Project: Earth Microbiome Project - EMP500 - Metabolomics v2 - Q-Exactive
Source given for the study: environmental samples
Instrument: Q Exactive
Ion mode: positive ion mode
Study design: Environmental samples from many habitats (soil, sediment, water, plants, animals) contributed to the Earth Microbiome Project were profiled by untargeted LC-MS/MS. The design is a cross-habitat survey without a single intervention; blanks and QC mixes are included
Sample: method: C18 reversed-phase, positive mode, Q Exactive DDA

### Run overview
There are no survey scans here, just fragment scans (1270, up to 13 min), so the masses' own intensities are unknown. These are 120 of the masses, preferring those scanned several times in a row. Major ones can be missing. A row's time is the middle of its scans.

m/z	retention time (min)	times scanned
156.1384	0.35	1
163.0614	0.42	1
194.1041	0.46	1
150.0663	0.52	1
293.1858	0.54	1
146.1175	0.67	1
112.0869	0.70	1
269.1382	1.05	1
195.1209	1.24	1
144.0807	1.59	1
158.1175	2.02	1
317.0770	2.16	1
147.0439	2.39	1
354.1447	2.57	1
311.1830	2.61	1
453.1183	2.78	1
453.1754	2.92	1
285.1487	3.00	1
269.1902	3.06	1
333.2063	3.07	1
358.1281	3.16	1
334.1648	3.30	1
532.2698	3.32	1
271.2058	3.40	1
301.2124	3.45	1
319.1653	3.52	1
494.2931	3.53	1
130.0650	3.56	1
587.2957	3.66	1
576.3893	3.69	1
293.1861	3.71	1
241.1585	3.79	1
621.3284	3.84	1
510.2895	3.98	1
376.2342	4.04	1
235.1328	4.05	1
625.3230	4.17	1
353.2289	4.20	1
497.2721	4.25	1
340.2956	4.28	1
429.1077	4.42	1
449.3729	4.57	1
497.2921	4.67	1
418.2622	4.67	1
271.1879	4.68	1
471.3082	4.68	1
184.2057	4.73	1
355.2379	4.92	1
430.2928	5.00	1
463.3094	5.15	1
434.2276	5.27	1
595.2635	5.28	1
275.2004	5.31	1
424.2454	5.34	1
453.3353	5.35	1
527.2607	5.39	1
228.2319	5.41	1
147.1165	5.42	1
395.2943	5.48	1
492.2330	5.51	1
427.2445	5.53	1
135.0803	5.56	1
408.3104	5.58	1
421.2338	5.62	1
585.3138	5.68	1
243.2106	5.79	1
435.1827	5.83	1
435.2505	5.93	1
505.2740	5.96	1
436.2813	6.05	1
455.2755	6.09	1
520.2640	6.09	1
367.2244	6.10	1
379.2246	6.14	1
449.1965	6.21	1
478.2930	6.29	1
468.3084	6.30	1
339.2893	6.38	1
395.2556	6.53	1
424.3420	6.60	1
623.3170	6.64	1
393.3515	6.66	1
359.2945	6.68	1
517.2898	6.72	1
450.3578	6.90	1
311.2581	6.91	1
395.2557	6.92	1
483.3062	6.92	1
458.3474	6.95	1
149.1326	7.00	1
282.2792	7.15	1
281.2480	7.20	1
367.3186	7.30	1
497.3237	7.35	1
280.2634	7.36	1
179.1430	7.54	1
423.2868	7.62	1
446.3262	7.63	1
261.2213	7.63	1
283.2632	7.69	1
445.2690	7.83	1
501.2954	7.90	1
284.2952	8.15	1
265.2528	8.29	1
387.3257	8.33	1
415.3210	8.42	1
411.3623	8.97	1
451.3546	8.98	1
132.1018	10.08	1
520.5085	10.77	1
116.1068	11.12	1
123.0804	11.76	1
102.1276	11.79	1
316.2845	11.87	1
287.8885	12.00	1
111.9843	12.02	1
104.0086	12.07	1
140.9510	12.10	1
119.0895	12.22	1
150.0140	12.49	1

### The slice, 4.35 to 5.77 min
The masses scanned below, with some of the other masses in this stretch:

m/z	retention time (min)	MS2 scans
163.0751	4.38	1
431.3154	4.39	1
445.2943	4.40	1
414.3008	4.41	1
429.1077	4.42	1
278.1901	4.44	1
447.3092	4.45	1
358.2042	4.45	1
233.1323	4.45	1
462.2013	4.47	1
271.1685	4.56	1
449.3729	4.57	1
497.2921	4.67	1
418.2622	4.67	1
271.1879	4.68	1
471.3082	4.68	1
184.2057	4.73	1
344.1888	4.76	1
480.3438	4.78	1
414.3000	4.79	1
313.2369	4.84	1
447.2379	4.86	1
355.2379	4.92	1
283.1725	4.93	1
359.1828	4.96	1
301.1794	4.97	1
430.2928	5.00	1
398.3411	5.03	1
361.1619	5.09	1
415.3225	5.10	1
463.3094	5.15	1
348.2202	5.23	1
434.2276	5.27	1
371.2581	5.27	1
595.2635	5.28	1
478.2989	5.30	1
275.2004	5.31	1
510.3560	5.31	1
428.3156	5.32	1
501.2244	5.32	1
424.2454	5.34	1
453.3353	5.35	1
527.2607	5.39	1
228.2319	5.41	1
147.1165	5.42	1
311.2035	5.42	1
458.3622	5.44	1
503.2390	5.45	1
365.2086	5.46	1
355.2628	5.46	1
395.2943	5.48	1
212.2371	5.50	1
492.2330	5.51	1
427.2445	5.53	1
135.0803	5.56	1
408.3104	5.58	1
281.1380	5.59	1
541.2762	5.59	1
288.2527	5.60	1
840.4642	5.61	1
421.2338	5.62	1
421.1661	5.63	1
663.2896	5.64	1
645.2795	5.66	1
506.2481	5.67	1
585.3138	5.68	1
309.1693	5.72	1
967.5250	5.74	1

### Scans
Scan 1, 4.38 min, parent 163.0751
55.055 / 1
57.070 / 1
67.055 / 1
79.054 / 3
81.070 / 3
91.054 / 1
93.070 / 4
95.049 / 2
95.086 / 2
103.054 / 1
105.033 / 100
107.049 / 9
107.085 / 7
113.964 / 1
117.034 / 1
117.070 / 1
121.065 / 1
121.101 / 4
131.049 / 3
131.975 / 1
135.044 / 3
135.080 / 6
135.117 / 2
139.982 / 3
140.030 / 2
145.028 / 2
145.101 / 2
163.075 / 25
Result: Composition C10H11O2+; not identified further.
Ranked candidates for C10H10O2 [M+H]+: Allyl benzoate, C=CCOC(=O)c1ccccc1, p=38%; Benzoylacetone, CC(=O)CC(=O)c1ccccc1, p=10%; cyclopropyl benzoate, O=C(OC1CC1)c1ccccc1, p=6%; not listed, p=46%
Peak formulas, by exact mass: 105.033 C7H5O+ loss of C3H6O; 107.049 C7H7O+ loss of C3H4O; 107.085 C8H11+ loss of C2O2; 135.080 C9H11O+ loss of CO; 163.075 precursor

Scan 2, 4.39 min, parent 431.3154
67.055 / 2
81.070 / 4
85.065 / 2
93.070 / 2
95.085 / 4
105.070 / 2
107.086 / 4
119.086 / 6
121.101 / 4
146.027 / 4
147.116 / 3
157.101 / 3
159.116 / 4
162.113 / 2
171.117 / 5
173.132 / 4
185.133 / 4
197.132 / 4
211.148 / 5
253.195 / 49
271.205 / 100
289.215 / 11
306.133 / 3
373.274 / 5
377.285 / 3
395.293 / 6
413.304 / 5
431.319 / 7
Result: Composition C27H43O4+; not identified further. Class: Steroids and steroid derivatives.
Peak formulas, by exact mass: 119.086 C9H11+; 121.101 C9H13+; 171.117 C13H15+; 197.132 C15H17+; 211.148 C16H19+; 253.195 C19H25+; 271.205 C19H27O+; 289.215 C19H29O2+; 373.274 C24H37O3+ loss of C3H6O; 395.293 C27H39O2+ loss of 2 H2O; 413.304 C27H41O3+ loss of H2O; 431.319 precursor

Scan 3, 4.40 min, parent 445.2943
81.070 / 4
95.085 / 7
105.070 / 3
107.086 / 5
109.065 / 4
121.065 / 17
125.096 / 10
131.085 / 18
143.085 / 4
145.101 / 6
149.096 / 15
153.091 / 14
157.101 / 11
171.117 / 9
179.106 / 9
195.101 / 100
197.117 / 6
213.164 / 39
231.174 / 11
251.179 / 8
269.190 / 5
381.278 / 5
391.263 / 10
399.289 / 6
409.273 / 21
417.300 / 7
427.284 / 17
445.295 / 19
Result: Composition C27H41O5+; not identified further.
Peak formulas, by exact mass: 81.070 C6H9+; 95.085 C7H11+; 107.086 C8H11+; 121.065 C8H9O+; 125.096 C8H13O+; 131.085 C10H11+; 145.101 C11H13+; 149.096 C10H13O+; 153.091 C9H13O2+; 157.101 C12H13+; 171.117 C13H15+; 179.106 C11H15O2+; 195.101 C11H15O3+; 197.117 C11H17O3+; 213.164 C16H21+; 231.174 C16H23O+; 251.179 C19H23+; 269.190 C19H25O+; 381.278 C26H37O2+ loss of CH2O2 + H2O; 391.263 C27H35O2+ loss of 3 H2O; 399.289 C26H39O3+ loss of CH2O2; 409.273 C27H37O3+ loss of 2 H2O; 417.300 C26H41O4+ loss of CO; 427.284 C27H39O4+ loss of H2O; 445.295 precursor

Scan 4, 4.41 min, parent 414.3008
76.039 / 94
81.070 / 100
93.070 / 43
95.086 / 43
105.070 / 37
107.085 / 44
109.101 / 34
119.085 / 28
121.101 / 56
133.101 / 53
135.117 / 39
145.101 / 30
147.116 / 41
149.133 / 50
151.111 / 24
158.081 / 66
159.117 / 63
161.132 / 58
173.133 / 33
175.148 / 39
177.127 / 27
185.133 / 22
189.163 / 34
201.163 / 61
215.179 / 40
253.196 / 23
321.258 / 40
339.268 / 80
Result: Composition C26H40NO3+; not identified further. Class: Steroids and steroid derivatives.
Peak formulas, by exact mass: 76.039 C2H6NO2+; 81.070 C6H9+; 93.070 C7H9+; 95.086 C7H11+; 105.070 C8H9+; 107.085 C8H11+; 109.101 C8H13+; 119.085 C9H11+; 121.101 C9H13+; 133.101 C10H13+; 135.117 C10H15+; 145.101 C11H13+; 147.116 C11H15+; 149.133 C11H17+; 151.111 C10H15O+; 158.081 C7H12NO3+; 159.117 C12H15+; 161.132 C12H17+; 173.133 C13H17+; 175.148 C13H19+; 177.127 C12H17O+; 185.133 C14H17+; 189.163 C14H21+; 201.163 C15H21+; 215.179 C16H23+; 321.258 C24H33+ loss of C2H7NO3; 339.268 C24H35O+ loss of C2H5NO2

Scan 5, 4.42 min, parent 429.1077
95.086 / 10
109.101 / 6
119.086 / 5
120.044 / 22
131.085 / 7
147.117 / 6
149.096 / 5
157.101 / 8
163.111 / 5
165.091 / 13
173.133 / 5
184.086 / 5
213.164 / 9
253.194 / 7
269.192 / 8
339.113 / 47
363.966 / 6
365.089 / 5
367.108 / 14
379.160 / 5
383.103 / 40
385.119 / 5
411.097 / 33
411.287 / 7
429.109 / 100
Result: Tentative composition C24H17N2O6+.
Peak formulas, by exact mass: 120.044 C7H6NO+; 339.113 C22H15N2O2+ loss of C2H2O4; 365.089 C20H15NO6+•; 367.108 C23H15N2O3+ loss of CH2O3; 383.103 C23H15N2O4+ loss of CH2O2; 385.119 C23H17N2O4+ loss of CO2; 411.097 C24H15N2O5+ loss of H2O; 429.109 precursor

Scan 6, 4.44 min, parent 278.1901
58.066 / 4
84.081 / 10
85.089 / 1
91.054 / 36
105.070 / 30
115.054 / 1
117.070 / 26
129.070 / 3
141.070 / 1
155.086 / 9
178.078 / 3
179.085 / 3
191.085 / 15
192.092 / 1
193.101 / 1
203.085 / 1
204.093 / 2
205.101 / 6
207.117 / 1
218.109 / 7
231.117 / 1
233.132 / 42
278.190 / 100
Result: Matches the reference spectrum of Amitriptyline. Formula C20H23N, ion [M+H]+, structure c12ccccc1C(=CCCN(C)C)c1ccccc1CC2. Class: Benzenoids > Dibenzocycloheptenes.
Peak formulas, by exact mass: 58.066 C3H8N+ dimethyliminium; 84.081 C5H10N+; 91.054 C7H7+ benzyl/tropylium; 105.070 C8H9+; 115.054 C9H7+; 117.070 C9H9+; 129.070 C10H9+; 141.070 C11H9+; 155.086 C12H11+; 179.085 C14H11+ loss of C6H13N; 191.085 C15H11+ loss of C5H13N; 193.101 C15H13+ loss of C5H11N; 205.101 C16H13+ loss of C4H11N; 207.117 C16H15+ loss of C4H9N; 218.109 C17H14+•; 233.132 C18H17+ loss of C2H7N; 278.190 precursor

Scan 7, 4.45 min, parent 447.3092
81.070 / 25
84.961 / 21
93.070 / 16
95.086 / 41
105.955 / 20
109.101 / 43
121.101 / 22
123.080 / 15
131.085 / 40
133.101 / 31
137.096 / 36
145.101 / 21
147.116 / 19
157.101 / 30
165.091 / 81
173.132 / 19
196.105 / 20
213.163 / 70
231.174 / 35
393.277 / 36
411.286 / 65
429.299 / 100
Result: Tentative composition C27H43O5+.
Peak formulas, by exact mass: 81.070 C6H9+; 93.070 C7H9+; 95.086 C7H11+; 109.101 C8H13+; 121.101 C9H13+; 123.080 C8H11O+; 131.085 C10H11+; 133.101 C10H13+; 137.096 C9H13O+; 145.101 C11H13+; 147.116 C11H15+; 157.101 C12H13+; 165.091 C10H13O2+; 173.132 C13H17+; 213.163 C16H21+; 231.174 C16H23O+; 393.277 C27H37O2+ loss of 3 H2O; 429.299 C27H41O4+ loss of H2O

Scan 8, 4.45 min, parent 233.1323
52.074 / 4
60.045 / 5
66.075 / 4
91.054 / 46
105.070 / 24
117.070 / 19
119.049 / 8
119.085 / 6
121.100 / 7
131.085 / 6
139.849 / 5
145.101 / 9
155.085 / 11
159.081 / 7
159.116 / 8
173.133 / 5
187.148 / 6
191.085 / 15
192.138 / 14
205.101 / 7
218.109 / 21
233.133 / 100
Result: Composition C18H17+; not identified further.
Peak formulas, by exact mass: 91.054 C7H7+; 105.070 C8H9+; 117.070 C9H9+; 119.085 C9H11+; 131.085 C10H11+; 145.101 C11H13+ loss of C7H4; 155.085 C12H11+ loss of C6H6; 191.085 C15H11+ loss of C3H6; 205.101 C16H13+ loss of C2H4; 218.109 C17H14+•; 233.133 precursor

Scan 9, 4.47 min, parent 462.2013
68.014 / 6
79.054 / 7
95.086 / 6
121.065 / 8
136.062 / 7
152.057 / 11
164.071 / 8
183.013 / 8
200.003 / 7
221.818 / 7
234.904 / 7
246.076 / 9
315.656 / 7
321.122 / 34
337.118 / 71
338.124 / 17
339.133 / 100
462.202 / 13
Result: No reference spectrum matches. Ranked ion formulas (unconfirmed): C18H32N5O7S+, score 0.12. By mass alone: 136.062 C5H6N5+, 121.065 C8H9O+, 79.054 C6H7+.

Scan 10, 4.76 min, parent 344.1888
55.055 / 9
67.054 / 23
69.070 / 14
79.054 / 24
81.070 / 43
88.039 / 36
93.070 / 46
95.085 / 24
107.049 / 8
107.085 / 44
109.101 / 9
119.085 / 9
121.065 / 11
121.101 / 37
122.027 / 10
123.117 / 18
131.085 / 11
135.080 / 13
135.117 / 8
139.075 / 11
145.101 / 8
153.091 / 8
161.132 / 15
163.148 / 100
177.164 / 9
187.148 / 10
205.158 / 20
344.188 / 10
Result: C17H30NO4S+; most likely C17H29NO4S as [M+H]+. No structure assigned.
Peak formulas, by exact mass: 55.055 C4H7+; 67.054 C5H7+; 69.070 C5H9+; 79.054 C6H7+; 81.070 C6H9+; 88.039 C3H6NO2+; 93.070 C7H9+; 95.085 C7H11+; 107.049 C7H7O+; 107.085 C8H11+; 109.101 C8H13+; 119.085 C9H11+; 121.065 C8H9O+; 121.101 C9H13+; 122.027 C3H8NO2S+; 123.117 C9H15+; 131.085 C10H11+; 135.080 C9H11O+; 135.117 C10H15+; 139.075 C8H11O2+; 145.101 C11H13+; 153.091 C9H13O2+; 161.132 C12H17+; 163.148 C12H19+; 177.164 C13H21+; 187.148 C14H19+; 205.158 C14H21O+; 344.188 precursor

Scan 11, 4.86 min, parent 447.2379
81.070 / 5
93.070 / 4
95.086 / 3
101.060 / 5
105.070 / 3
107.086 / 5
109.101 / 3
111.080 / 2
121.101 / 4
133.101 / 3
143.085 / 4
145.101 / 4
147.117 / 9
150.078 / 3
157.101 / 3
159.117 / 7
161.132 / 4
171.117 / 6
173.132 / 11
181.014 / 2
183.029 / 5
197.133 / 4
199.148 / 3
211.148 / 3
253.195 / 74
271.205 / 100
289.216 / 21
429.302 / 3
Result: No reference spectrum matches. Ranked ion formulas (unconfirmed): C25H35O7+, score 0.87. If right, neutral C25H34O7, [M+H]+. Under C25H35O7+: fragments: 289.216 C19H29O2+, 271.205 C19H27O+, 253.195 C19H25+, 183.029 C8H7O5+, 173.132 C13H17+, 171.117 C13H15+, 161.132 C12H17+, 159.117 C12H15+, 147.117 C11H15+, 143.085 C11H11+, 107.086 C8H11+, 101.060 C5H9O2+, 81.070 C6H9+. Losses from the precursor: C6H8O6 to 271.205.

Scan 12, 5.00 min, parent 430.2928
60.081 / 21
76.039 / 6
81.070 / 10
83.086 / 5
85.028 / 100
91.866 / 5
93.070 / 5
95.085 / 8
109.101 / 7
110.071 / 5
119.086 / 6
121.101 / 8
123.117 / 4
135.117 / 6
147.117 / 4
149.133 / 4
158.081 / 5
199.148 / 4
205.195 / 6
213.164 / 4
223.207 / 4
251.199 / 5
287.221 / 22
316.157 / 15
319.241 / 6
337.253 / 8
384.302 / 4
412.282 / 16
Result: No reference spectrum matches. Ranked ion formulas (unconfirmed): C19H45NO7P+, score 0.28; C24H41NNaO4+, score 0.17. Losses from the precursor: H2O to 412.282. By mass alone: 158.081 C7H12NO3+, 135.117 C10H15+, 121.101 C9H13+, 119.086 C9H11+, 110.071 C5H8N3+, 109.101 C8H13+, 95.085 C7H11+, 93.070 C7H9+, 85.028 C4H5O2+, 81.070 C6H9+, 76.039 C2H6NO2+, 60.081 C3H10N+. Possible markers: 85.028 (the acylcarnitine marker).

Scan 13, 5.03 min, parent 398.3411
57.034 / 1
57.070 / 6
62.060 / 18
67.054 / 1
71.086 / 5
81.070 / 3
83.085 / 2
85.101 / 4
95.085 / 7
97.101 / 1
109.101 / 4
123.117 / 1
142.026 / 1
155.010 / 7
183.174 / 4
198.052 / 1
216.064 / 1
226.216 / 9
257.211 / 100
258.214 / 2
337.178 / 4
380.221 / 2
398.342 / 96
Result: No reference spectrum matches. Formula: undetermined. By mass alone: 95.085 C7H11+, 71.086 C5H11+, 62.060 C2H8NO+, 57.070 C4H9+.

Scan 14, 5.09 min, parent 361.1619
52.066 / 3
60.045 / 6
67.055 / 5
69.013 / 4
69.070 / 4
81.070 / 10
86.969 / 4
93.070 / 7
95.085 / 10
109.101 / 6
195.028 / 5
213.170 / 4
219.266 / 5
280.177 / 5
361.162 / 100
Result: Tentative composition C18H26NaO6+.
Peak formulas, by exact mass: 67.055 C5H7+; 69.070 C5H9+; 81.070 C6H9+; 93.070 C7H9+; 95.085 C7H11+; 109.101 C8H13+; 361.162 precursor

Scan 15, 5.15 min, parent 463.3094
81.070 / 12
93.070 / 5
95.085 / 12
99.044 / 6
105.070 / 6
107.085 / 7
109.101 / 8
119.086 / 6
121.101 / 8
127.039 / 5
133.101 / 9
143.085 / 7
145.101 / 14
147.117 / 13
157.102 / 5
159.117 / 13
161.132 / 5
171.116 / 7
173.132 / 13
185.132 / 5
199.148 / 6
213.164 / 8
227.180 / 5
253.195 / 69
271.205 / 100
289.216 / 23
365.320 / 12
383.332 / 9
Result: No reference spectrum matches. Formula: undetermined. By mass alone: 173.132 C13H17+, 171.116 C13H15+, 159.117 C12H15+, 157.102 C12H13+, 147.117 C11H15+, 145.101 C11H13+, 143.085 C11H11+, 133.101 C10H13+, 127.039 C6H7O3+, 121.101 C9H13+, 119.086 C9H11+, 109.101 C8H13+, 107.085 C8H11+, 105.070 C8H9+, 99.044 C5H7O2+, 95.085 C7H11+, 93.070 C7H9+, 81.070 C6H9+.

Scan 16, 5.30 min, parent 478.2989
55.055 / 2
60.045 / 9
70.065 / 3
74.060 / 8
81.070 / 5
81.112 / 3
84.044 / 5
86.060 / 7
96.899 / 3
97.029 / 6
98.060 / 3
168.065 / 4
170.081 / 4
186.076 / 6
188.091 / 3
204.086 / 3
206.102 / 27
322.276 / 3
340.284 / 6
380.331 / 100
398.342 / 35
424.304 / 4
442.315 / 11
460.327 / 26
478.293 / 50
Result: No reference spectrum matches. Ranked ion formulas (unconfirmed): C27H44NO4S+, score 0.38. Losses from the precursor: SO3 to 398.342. By mass alone: 97.029 C5H5O2+, 86.060 C4H8NO+, 84.044 C4H6NO+, 74.060 C3H8NO+, 60.045 C2H6NO+.

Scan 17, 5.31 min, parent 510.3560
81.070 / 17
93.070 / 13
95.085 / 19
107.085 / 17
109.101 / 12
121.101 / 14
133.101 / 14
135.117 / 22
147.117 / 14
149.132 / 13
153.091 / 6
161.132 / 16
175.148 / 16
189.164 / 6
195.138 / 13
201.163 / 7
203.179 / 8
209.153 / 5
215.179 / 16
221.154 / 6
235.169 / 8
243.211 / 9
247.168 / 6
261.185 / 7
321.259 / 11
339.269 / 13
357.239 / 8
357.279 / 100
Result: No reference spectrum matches. Ranked ion formulas (unconfirmed): C25H53NO7P+, score 0.44; C32H48NO4+, score 0.13. By mass alone: 161.132 C12H17+, 149.132 C11H17+, 147.117 C11H15+, 135.117 C10H15+, 133.101 C10H13+, 121.101 C9H13+, 109.101 C8H13+, 107.085 C8H11+, 95.085 C7H11+, 93.070 C7H9+, 81.070 C6H9+.

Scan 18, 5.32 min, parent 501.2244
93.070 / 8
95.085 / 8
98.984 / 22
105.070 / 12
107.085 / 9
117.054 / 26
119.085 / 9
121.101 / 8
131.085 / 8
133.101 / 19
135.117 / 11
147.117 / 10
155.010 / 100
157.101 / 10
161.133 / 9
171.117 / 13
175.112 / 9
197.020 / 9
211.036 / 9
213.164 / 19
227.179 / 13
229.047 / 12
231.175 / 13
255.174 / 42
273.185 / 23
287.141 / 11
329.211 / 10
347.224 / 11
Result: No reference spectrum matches. Ranked ion formulas (unconfirmed): C24H38O9P+, score 0.44; C29H34NaO6+, score 0.11. By mass alone: 171.117 C13H15+, 161.133 C12H17+, 157.101 C12H13+, 147.117 C11H15+, 135.117 C10H15+, 133.101 C10H13+, 131.085 C10H11+, 121.101 C9H13+, 119.085 C9H11+, 117.054 C5H9O3+, 107.085 C8H11+, 105.070 C8H9+, 95.085 C7H11+, 93.070 C7H9+.

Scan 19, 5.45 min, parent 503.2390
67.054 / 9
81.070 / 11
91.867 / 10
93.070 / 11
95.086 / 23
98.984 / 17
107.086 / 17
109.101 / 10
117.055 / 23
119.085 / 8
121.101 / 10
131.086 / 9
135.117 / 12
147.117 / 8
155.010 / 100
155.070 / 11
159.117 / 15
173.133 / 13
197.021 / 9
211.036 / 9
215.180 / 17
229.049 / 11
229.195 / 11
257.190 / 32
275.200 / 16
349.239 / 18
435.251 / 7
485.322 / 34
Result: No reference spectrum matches. Formula: undetermined. By mass alone: 173.133 C13H17+, 159.117 C12H15+, 155.070 C8H11O3+, 147.117 C11H15+, 135.117 C10H15+, 131.086 C10H11+, 121.101 C9H13+, 119.085 C9H11+, 117.055 C5H9O3+, 109.101 C8H13+, 107.086 C8H11+, 95.086 C7H11+, 93.070 C7H9+, 81.070 C6H9+, 67.054 C5H7+.

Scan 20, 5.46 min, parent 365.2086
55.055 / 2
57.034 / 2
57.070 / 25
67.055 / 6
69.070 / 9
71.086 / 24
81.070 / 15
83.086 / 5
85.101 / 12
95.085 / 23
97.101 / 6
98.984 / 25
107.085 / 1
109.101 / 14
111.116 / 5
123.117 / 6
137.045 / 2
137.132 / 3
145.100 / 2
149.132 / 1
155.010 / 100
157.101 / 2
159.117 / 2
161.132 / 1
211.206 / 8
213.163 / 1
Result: Tentative composition C17H34O6P+.
Peak formulas, by exact mass: 57.070 C4H9+; 67.055 C5H7+; 69.070 C5H9+; 71.086 C5H11+; 81.070 C6H9+; 83.086 C6H11+; 85.101 C6H13+; 95.085 C7H11+; 97.101 C7H13+; 98.984 H4O4P+; 109.101 C8H13+; 111.116 C8H15+; 123.117 C9H15+; 155.010 C3H8O5P+; 211.206 C14H27O+

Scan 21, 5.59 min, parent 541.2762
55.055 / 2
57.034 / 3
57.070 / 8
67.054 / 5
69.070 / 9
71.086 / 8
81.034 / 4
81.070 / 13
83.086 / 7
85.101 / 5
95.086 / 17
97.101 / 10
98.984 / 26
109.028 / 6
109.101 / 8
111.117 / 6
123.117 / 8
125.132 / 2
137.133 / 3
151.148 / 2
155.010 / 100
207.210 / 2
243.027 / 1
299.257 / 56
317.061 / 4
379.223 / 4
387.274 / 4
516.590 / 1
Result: A weak lead: LPI 15:0, C24H47O12P, [M+H-H2O]+.
Peak formulas, by exact mass: 57.070 C4H9+; 67.054 C5H7+; 69.070 C5H9+; 71.086 C5H11+; 81.034 C5H5O+; 81.070 C6H9+; 83.086 C6H11+; 85.101 C6H13+; 95.086 C7H11+; 97.101 C7H13+; 98.984 H4O4P+; 109.028 C6H5O2+; 109.101 C8H13+; 111.117 C8H15+; 123.117 C9H15+; 155.010 C3H8O5P+; 299.257 C18H35O3+

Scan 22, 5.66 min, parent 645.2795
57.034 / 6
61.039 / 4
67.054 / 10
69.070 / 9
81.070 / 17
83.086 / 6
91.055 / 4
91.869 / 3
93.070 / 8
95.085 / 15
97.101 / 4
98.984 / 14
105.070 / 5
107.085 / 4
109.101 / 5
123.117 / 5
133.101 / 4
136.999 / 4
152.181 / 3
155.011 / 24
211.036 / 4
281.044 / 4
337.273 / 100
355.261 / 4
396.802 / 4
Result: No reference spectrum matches. Formula: undetermined. By mass alone: 105.070 C8H9+, 95.085 C7H11+, 93.070 C7H9+, 83.086 C6H11+, 81.070 C6H9+, 69.070 C5H9+, 67.054 C5H7+, 57.034 C3H5O+.

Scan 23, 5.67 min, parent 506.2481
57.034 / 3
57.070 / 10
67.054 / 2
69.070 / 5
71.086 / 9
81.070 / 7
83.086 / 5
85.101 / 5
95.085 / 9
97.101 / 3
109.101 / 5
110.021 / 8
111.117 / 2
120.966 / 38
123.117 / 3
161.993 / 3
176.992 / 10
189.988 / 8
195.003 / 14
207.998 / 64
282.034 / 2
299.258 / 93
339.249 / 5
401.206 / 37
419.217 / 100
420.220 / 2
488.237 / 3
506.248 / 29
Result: A weak lead: LPS 15:0, C21H42NO9P, [M+Na]+.
Peak formulas, by exact mass: 57.070 C4H9+; 69.070 C5H9+; 71.086 C5H11+; 81.070 C6H9+; 83.086 C6H11+; 85.101 C6H13+; 95.085 C7H11+; 109.101 C8H13+; 110.021 C3H5NNaO2+; 176.992 C3H7NaO5P+; 189.988 C3H6NNaO5P+; 195.003 C3H9NaO6P+; 207.998 C3H8NNaO6P+; 299.258 C18H35O3+; 401.206 C18H35NaO6P+; 419.217 C18H37NaO7P+ loss of C3H5NO2; 506.248 precursor

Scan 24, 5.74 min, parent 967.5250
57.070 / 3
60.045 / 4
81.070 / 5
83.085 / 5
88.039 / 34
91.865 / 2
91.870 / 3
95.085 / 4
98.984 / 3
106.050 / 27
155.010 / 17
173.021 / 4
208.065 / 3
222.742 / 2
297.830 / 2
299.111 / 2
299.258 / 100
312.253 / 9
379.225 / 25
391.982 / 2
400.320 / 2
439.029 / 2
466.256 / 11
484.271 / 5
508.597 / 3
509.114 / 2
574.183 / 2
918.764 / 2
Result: Elutes with scan 23, and the two masses fit one molecule, C21H42NO9P, as [M+Na]+ there and [2M+H]+ here. A weak lead: LPS 15:0, C21H42NO9P, [2M+H]+. Another ion of the same compound would help confirm this.
Peak formulas, by exact mass: 60.045 C2H6NO+; 81.070 C6H9+; 83.085 C6H11+; 88.039 C3H6NO2+; 106.050 C3H8NO3+; 155.010 C3H8O5P+; 299.258 C18H35O3+; 312.253 C18H34NO3+; 379.225 C18H36O6P+; 466.256 C21H41NO8P+; 484.271 C28H38NO6+

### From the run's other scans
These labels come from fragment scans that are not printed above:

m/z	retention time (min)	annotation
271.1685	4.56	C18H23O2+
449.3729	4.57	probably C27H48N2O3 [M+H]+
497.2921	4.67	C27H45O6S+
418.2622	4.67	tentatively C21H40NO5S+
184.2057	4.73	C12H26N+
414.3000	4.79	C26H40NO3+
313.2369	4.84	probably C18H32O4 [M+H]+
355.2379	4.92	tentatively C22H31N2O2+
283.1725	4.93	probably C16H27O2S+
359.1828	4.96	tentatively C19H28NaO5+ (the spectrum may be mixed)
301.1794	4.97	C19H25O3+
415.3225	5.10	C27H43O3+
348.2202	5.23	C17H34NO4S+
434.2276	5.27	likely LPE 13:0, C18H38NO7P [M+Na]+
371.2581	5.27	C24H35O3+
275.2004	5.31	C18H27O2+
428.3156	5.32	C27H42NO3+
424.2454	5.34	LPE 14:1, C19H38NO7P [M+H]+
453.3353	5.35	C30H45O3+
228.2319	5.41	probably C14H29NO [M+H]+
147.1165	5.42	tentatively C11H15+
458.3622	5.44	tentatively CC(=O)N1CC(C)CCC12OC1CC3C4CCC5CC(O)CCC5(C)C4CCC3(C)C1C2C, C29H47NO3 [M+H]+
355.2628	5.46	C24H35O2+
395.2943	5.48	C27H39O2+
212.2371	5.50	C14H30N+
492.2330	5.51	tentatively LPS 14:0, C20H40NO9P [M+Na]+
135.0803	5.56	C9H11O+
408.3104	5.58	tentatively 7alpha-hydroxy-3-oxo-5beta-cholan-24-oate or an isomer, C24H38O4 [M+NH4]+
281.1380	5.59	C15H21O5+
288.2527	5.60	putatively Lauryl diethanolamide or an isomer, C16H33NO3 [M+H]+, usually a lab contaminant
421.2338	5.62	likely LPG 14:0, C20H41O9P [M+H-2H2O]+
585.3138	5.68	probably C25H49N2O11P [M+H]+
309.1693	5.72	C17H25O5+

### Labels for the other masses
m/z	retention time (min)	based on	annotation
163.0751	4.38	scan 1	C10H11O2+
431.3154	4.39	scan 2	C27H43O4+
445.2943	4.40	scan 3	C27H41O5+
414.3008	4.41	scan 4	C26H40NO3+
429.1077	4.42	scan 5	tentatively C24H17N2O6+
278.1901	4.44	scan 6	putatively Amitriptyline, C20H23N [M+H]+
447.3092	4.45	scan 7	tentatively C27H43O5+
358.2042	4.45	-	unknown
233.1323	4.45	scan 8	C18H17+
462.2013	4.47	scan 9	unknown
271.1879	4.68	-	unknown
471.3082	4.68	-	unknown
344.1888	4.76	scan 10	probably C17H29NO4S [M+H]+
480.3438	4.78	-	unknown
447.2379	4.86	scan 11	unknown
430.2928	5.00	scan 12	unknown
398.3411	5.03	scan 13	unknown
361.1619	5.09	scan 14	tentatively C18H26NaO6+
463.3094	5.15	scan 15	unknown
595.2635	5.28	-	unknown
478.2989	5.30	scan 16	unknown
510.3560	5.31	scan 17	unknown
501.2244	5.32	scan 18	unknown
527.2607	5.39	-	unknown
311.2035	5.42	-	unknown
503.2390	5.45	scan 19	unknown
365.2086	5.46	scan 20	tentatively C17H34O6P+
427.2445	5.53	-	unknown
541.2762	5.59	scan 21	tentatively LPI 15:0, C24H47O12P [M+H-H2O]+
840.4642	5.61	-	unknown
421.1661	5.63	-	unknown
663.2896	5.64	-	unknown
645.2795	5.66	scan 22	unknown
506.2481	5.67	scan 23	tentatively LPS 15:0, C21H42NO9P [M+Na]+
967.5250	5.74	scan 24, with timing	probably [2M+H]+ of the molecule that gives 506.2481 (tentatively LPS 15:0)

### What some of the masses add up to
- At 5.67 min, 2 masses probably come from one molecule, tentatively LPS 15:0 (C21H42NO9P): 506.2481 [M+Na]+ and 967.5250 [2M+H]+.